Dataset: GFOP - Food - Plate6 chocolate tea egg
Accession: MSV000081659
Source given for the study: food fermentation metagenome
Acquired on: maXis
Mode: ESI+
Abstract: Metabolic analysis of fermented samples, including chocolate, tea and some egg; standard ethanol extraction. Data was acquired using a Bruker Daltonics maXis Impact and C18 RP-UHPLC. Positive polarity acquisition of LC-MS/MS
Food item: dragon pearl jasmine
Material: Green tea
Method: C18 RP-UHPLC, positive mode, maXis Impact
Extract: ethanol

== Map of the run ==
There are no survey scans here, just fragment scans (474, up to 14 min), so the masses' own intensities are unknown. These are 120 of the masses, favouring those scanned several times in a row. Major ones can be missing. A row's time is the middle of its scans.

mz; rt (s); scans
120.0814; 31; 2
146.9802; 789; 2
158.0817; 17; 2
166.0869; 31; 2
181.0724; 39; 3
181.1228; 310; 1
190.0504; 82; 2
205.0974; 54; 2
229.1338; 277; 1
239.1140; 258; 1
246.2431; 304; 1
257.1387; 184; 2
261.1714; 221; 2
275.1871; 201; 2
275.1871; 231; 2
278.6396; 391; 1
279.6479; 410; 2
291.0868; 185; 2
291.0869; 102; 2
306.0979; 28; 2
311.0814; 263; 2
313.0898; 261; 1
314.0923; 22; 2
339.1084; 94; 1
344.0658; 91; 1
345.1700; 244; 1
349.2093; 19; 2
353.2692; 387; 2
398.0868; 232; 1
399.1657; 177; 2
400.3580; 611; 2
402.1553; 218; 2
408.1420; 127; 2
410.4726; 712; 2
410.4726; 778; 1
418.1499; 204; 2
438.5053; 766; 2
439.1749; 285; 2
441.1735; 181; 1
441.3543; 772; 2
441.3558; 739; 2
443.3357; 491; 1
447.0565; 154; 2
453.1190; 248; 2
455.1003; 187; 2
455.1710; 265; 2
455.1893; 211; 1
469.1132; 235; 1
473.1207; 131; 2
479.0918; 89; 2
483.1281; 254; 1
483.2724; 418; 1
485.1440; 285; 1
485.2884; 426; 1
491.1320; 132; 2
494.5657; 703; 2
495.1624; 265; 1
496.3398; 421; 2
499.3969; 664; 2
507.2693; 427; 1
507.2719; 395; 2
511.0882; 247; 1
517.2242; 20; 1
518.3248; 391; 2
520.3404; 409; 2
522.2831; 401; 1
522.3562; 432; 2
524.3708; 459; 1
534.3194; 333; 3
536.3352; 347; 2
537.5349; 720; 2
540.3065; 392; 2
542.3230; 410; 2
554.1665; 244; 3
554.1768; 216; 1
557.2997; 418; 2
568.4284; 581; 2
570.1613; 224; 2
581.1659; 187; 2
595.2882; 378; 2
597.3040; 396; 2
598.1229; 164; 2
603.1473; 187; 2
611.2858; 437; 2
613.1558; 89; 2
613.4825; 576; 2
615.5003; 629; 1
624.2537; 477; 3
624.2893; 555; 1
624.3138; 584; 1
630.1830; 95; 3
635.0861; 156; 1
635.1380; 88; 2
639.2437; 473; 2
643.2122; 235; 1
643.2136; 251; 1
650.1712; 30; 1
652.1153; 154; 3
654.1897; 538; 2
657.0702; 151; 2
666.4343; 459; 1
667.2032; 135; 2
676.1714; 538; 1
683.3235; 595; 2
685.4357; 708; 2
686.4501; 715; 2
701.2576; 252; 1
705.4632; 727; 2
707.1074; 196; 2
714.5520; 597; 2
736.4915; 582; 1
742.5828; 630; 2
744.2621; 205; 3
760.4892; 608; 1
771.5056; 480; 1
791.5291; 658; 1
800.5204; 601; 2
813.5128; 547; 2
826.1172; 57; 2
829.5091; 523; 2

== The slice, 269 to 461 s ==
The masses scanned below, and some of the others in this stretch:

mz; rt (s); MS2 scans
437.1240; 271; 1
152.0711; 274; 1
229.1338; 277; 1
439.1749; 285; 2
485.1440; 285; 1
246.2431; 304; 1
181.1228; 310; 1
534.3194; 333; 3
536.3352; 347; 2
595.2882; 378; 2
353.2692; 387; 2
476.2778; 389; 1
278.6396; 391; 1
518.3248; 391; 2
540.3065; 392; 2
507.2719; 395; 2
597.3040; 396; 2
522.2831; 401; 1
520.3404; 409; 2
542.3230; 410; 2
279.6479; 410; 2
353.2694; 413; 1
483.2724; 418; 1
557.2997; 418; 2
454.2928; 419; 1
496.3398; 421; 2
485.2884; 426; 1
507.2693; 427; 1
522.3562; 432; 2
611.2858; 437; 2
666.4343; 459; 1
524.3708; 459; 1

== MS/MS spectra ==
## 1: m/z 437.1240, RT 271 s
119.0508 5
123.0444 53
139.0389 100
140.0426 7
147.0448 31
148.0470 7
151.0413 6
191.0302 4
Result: Ion C24H21O8+, likely [M+H]+ of C24H20O8; structure open. Confidence 0.99.
Structure candidates for C24H20O8 [M+H]+, most likely first:
20% O=C(C=Cc1ccc(O)cc1)OC1Cc2c(O)cc(O)cc2OC1c1ccc(O)c(O)c1 (in silico)
80% other
Peak formulas, by exact mass:
123.0444 = C7H7O2+
139.0389 = C7H7O3+
147.0448 = C9H7O2+

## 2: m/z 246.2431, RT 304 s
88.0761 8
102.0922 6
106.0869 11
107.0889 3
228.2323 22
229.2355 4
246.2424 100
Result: The ion is C14H32NO2+. Confidence 1.00.
Peak formulas, by exact mass:
228.2323 = C14H30NO+ (H2O lost)
246.2424 = C14H32NO2+ precursor

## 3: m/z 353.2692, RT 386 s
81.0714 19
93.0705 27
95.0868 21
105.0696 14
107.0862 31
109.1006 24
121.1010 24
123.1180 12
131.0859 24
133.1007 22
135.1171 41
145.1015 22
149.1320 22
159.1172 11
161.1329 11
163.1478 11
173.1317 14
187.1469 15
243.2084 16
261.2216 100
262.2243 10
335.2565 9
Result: The ion is C21H37O4+. Confidence 1.00.
Peak formulas, by exact mass:
93.0705 = C7H9+
95.0868 = C7H11+
105.0696 = C8H9+
107.0862 = C8H11+
109.1006 = C8H13+
121.1010 = C9H13+
123.1180 = C9H15+
131.0859 = C10H11+
133.1007 = C10H13+
135.1171 = C10H15+
145.1015 = C11H13+
149.1320 = C11H17+
159.1172 = C12H15+
161.1329 = C12H17+
163.1478 = C12H19+
261.2216 = C18H29O+ (C3H8O3 lost)

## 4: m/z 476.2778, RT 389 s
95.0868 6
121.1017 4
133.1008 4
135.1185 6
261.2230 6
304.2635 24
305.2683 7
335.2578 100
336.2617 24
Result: LPE 18:3, C23H42NO7P, [M+H]+; lysophosphatidylethanolamine by its class-specific fragments.
Peak formulas, by exact mass:
121.1017 = C9H13+
133.1008 = C10H13+
261.2230 = C18H29O+
304.2635 = C20H34NO+
335.2578 = C21H35O3+

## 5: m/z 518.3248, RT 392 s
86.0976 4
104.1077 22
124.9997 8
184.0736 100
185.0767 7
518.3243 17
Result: Level 3: LPC 18:3 | C26H48NO7P | [M+H]+.
Peak formulas, by exact mass:
86.0976 = C5H12N+
104.1077 = C5H14NO+
124.9997 = C2H6O4P+
184.0736 = C5H15NO4P+
518.3243 = C26H49NO7P+ precursor

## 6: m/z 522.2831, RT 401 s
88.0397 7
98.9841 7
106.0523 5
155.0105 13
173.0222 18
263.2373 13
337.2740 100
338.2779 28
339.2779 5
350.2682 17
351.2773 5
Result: The ion is C24H45NO9P+. Confidence 1.00.
Peak formulas, by exact mass:
88.0397 = C3H6NO2+
98.9841 = H4O4P+
155.0105 = C3H8O5P+
173.0222 = C3H10O6P+
263.2373 = C18H31O+
337.2740 = C21H37O3+

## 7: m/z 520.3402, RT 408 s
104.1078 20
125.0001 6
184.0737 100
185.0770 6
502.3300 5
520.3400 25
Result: Level 3: LPC 18:2 | C26H50NO7P | [M+H]+.
Peak formulas, by exact mass:
104.1078 = C5H14NO+
125.0001 = C2H6O4P+
184.0737 = C5H15NO4P+
502.3300 = C26H49NO6P+ (H2O lost)
520.3400 = C26H51NO7P+ precursor

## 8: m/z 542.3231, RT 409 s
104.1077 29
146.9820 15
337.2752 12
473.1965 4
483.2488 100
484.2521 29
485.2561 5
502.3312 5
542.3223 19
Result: Comes out with scan 7, and the two masses fit one molecule, C26H50NO7P, as [M+H]+ there and [M+Na]+ here. That would make the ion C26H50NNaO7P+.
Peak formulas, by exact mass:
104.1077 = C5H14NO+
146.9820 = C2H5NaO4P+
337.2752 = C21H37O3+
483.2488 = C23H41NaO7P+ (C3H9N lost)
502.3312 = C26H49NO6P+ (HNaO lost)
542.3223 = C26H50NNaO7P+ precursor

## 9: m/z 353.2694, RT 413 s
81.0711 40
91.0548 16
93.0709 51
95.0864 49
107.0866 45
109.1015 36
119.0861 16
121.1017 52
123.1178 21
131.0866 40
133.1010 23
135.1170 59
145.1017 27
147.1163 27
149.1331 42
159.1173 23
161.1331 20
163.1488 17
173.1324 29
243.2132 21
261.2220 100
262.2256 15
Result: The ion is C21H37O4+. Confidence 1.00. Class: Fatty Acyls.
Peak formulas, by exact mass:
91.0548 = C7H7+
93.0709 = C7H9+
95.0864 = C7H11+
107.0866 = C8H11+
109.1015 = C8H13+
119.0861 = C9H11+
121.1017 = C9H13+
123.1178 = C9H15+
131.0866 = C10H11+
133.1010 = C10H13+
135.1170 = C10H15+
145.1017 = C11H13+
147.1163 = C11H15+
149.1331 = C11H17+
159.1173 = C12H15+
161.1331 = C12H17+
163.1488 = C12H19+
173.1324 = C13H17+
261.2220 = C18H29O+ (C3H8O3 lost)

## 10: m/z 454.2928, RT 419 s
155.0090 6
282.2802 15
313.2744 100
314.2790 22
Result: LPE 16:0, C21H44NO7P, [M+H]+; lysophosphatidylethanolamine by its class-specific fragments.
Peak formulas, by exact mass:
282.2802 = C18H36NO+
313.2744 = C19H37O3+

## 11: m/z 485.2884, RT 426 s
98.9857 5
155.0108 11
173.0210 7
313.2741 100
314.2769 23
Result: LPG 16:0, C22H45O9P, [M+H]+ (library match).
Peak formulas, by exact mass:
155.0108 = C3H8O5P+
173.0210 = C3H10O6P+
313.2741 = C19H37O3+

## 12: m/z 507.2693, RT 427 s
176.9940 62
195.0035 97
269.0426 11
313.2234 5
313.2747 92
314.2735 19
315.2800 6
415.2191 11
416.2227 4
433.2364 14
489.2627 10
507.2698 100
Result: Elutes with scan 11, and together they fit one molecule, C22H45O9P, as [M+H]+ there and [M+Na]+ here. [M+Na]+ of LPG 16:0, C22H45O9P. Confidence 0.91.
Peak formulas, by exact mass:
195.0035 = C3H9NaO6P+
313.2747 = C19H37O3+
433.2364 = C21H38O7P+
507.2698 = C22H45NaO9P+ precursor

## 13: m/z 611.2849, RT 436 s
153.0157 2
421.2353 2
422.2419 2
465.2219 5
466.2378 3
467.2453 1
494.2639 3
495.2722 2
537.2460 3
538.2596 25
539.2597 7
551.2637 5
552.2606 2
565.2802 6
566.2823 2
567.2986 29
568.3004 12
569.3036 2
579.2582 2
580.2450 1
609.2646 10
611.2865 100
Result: Ion C35H39N4O6+, likely [M+H]+ of C35H38N4O6; structure open. Confidence 0.94.
Peak formulas, by exact mass:
465.2219 = C33H27N3+•
538.2596 = C34H36NO5+ (CH3N3O lost)
567.2986 = C34H39N4O4+ (CO2 lost)
580.2450 = C34H34N3O6+ (CH5N lost)
611.2865 = C35H39N4O6+ precursor

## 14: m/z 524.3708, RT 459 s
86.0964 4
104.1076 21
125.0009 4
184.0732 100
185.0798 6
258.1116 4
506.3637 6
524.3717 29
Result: LPC 18:0, C26H54NO7P, [M+H]+; lysophosphatidylcholine by its class-specific fragments.
Peak formulas, by exact mass:
86.0964 = C5H12N+
104.1076 = C5H14NO+
125.0009 = C2H6O4P+
184.0732 = C5H15NO4P+
258.1116 = C8H21NO6P+
506.3637 = C26H53NO6P+ (H2O lost)
524.3717 = C26H55NO7P+ precursor

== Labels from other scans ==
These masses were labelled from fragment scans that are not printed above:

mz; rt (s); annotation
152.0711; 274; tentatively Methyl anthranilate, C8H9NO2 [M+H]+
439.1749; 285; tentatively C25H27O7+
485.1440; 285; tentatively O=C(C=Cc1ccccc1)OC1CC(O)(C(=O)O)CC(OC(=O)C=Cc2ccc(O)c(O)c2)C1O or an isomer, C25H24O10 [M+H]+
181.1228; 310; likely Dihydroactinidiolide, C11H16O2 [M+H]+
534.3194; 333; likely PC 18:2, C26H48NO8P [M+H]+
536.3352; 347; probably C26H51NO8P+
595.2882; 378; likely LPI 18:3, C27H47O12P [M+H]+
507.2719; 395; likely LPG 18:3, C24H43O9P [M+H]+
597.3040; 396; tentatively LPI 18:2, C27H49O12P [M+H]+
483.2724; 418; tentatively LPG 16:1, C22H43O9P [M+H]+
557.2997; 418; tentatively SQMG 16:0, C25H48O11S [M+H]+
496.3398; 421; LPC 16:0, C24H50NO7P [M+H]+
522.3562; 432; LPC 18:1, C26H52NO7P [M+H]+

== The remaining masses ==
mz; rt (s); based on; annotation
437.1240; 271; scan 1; probably C24H20O8 [M+H]+
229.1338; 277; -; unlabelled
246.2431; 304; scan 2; C14H32NO2+
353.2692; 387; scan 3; C21H37O4+
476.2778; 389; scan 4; LPE 18:3, C23H42NO7P [M+H]+
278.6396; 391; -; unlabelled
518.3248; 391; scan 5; LPC 18:3, C26H48NO7P [M+H]+
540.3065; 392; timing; probably [M+Na]+ of the molecule that gives 518.3248 (LPC 18:3)
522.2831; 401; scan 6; C24H45NO9P+
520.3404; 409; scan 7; LPC 18:2, C26H50NO7P [M+H]+
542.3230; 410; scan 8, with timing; probably [M+Na]+ of the molecule that gives 520.3404 (LPC 18:2)
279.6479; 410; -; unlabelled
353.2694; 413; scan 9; C21H37O4+
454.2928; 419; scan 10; LPE 16:0, C21H44NO7P [M+H]+
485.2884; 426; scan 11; putatively LPG 16:0, C22H45O9P [M+H]+
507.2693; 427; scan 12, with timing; probably [M+Na]+ of the molecule that gives 485.2884 (putatively LPG 16:0)
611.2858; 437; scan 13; probably C35H38N4O6 [M+H]+
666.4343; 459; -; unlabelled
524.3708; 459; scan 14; LPC 18:0, C26H54NO7P [M+H]+

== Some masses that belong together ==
- At 391 s, 2 masses probably come from one molecule, LPC 18:3 (C26H48NO7P): 518.3248 [M+H]+ and 540.3065 [M+Na]+.
- At 409 s, 2 masses probably come from one molecule, LPC 18:2 (C26H50NO7P): 520.3404 [M+H]+ and 542.3230 [M+Na]+.
- At 426 s, 2 masses probably come from one molecule, putatively LPG 16:0 (C22H45O9P): 485.2884 [M+H]+ and 507.2693 [M+Na]+.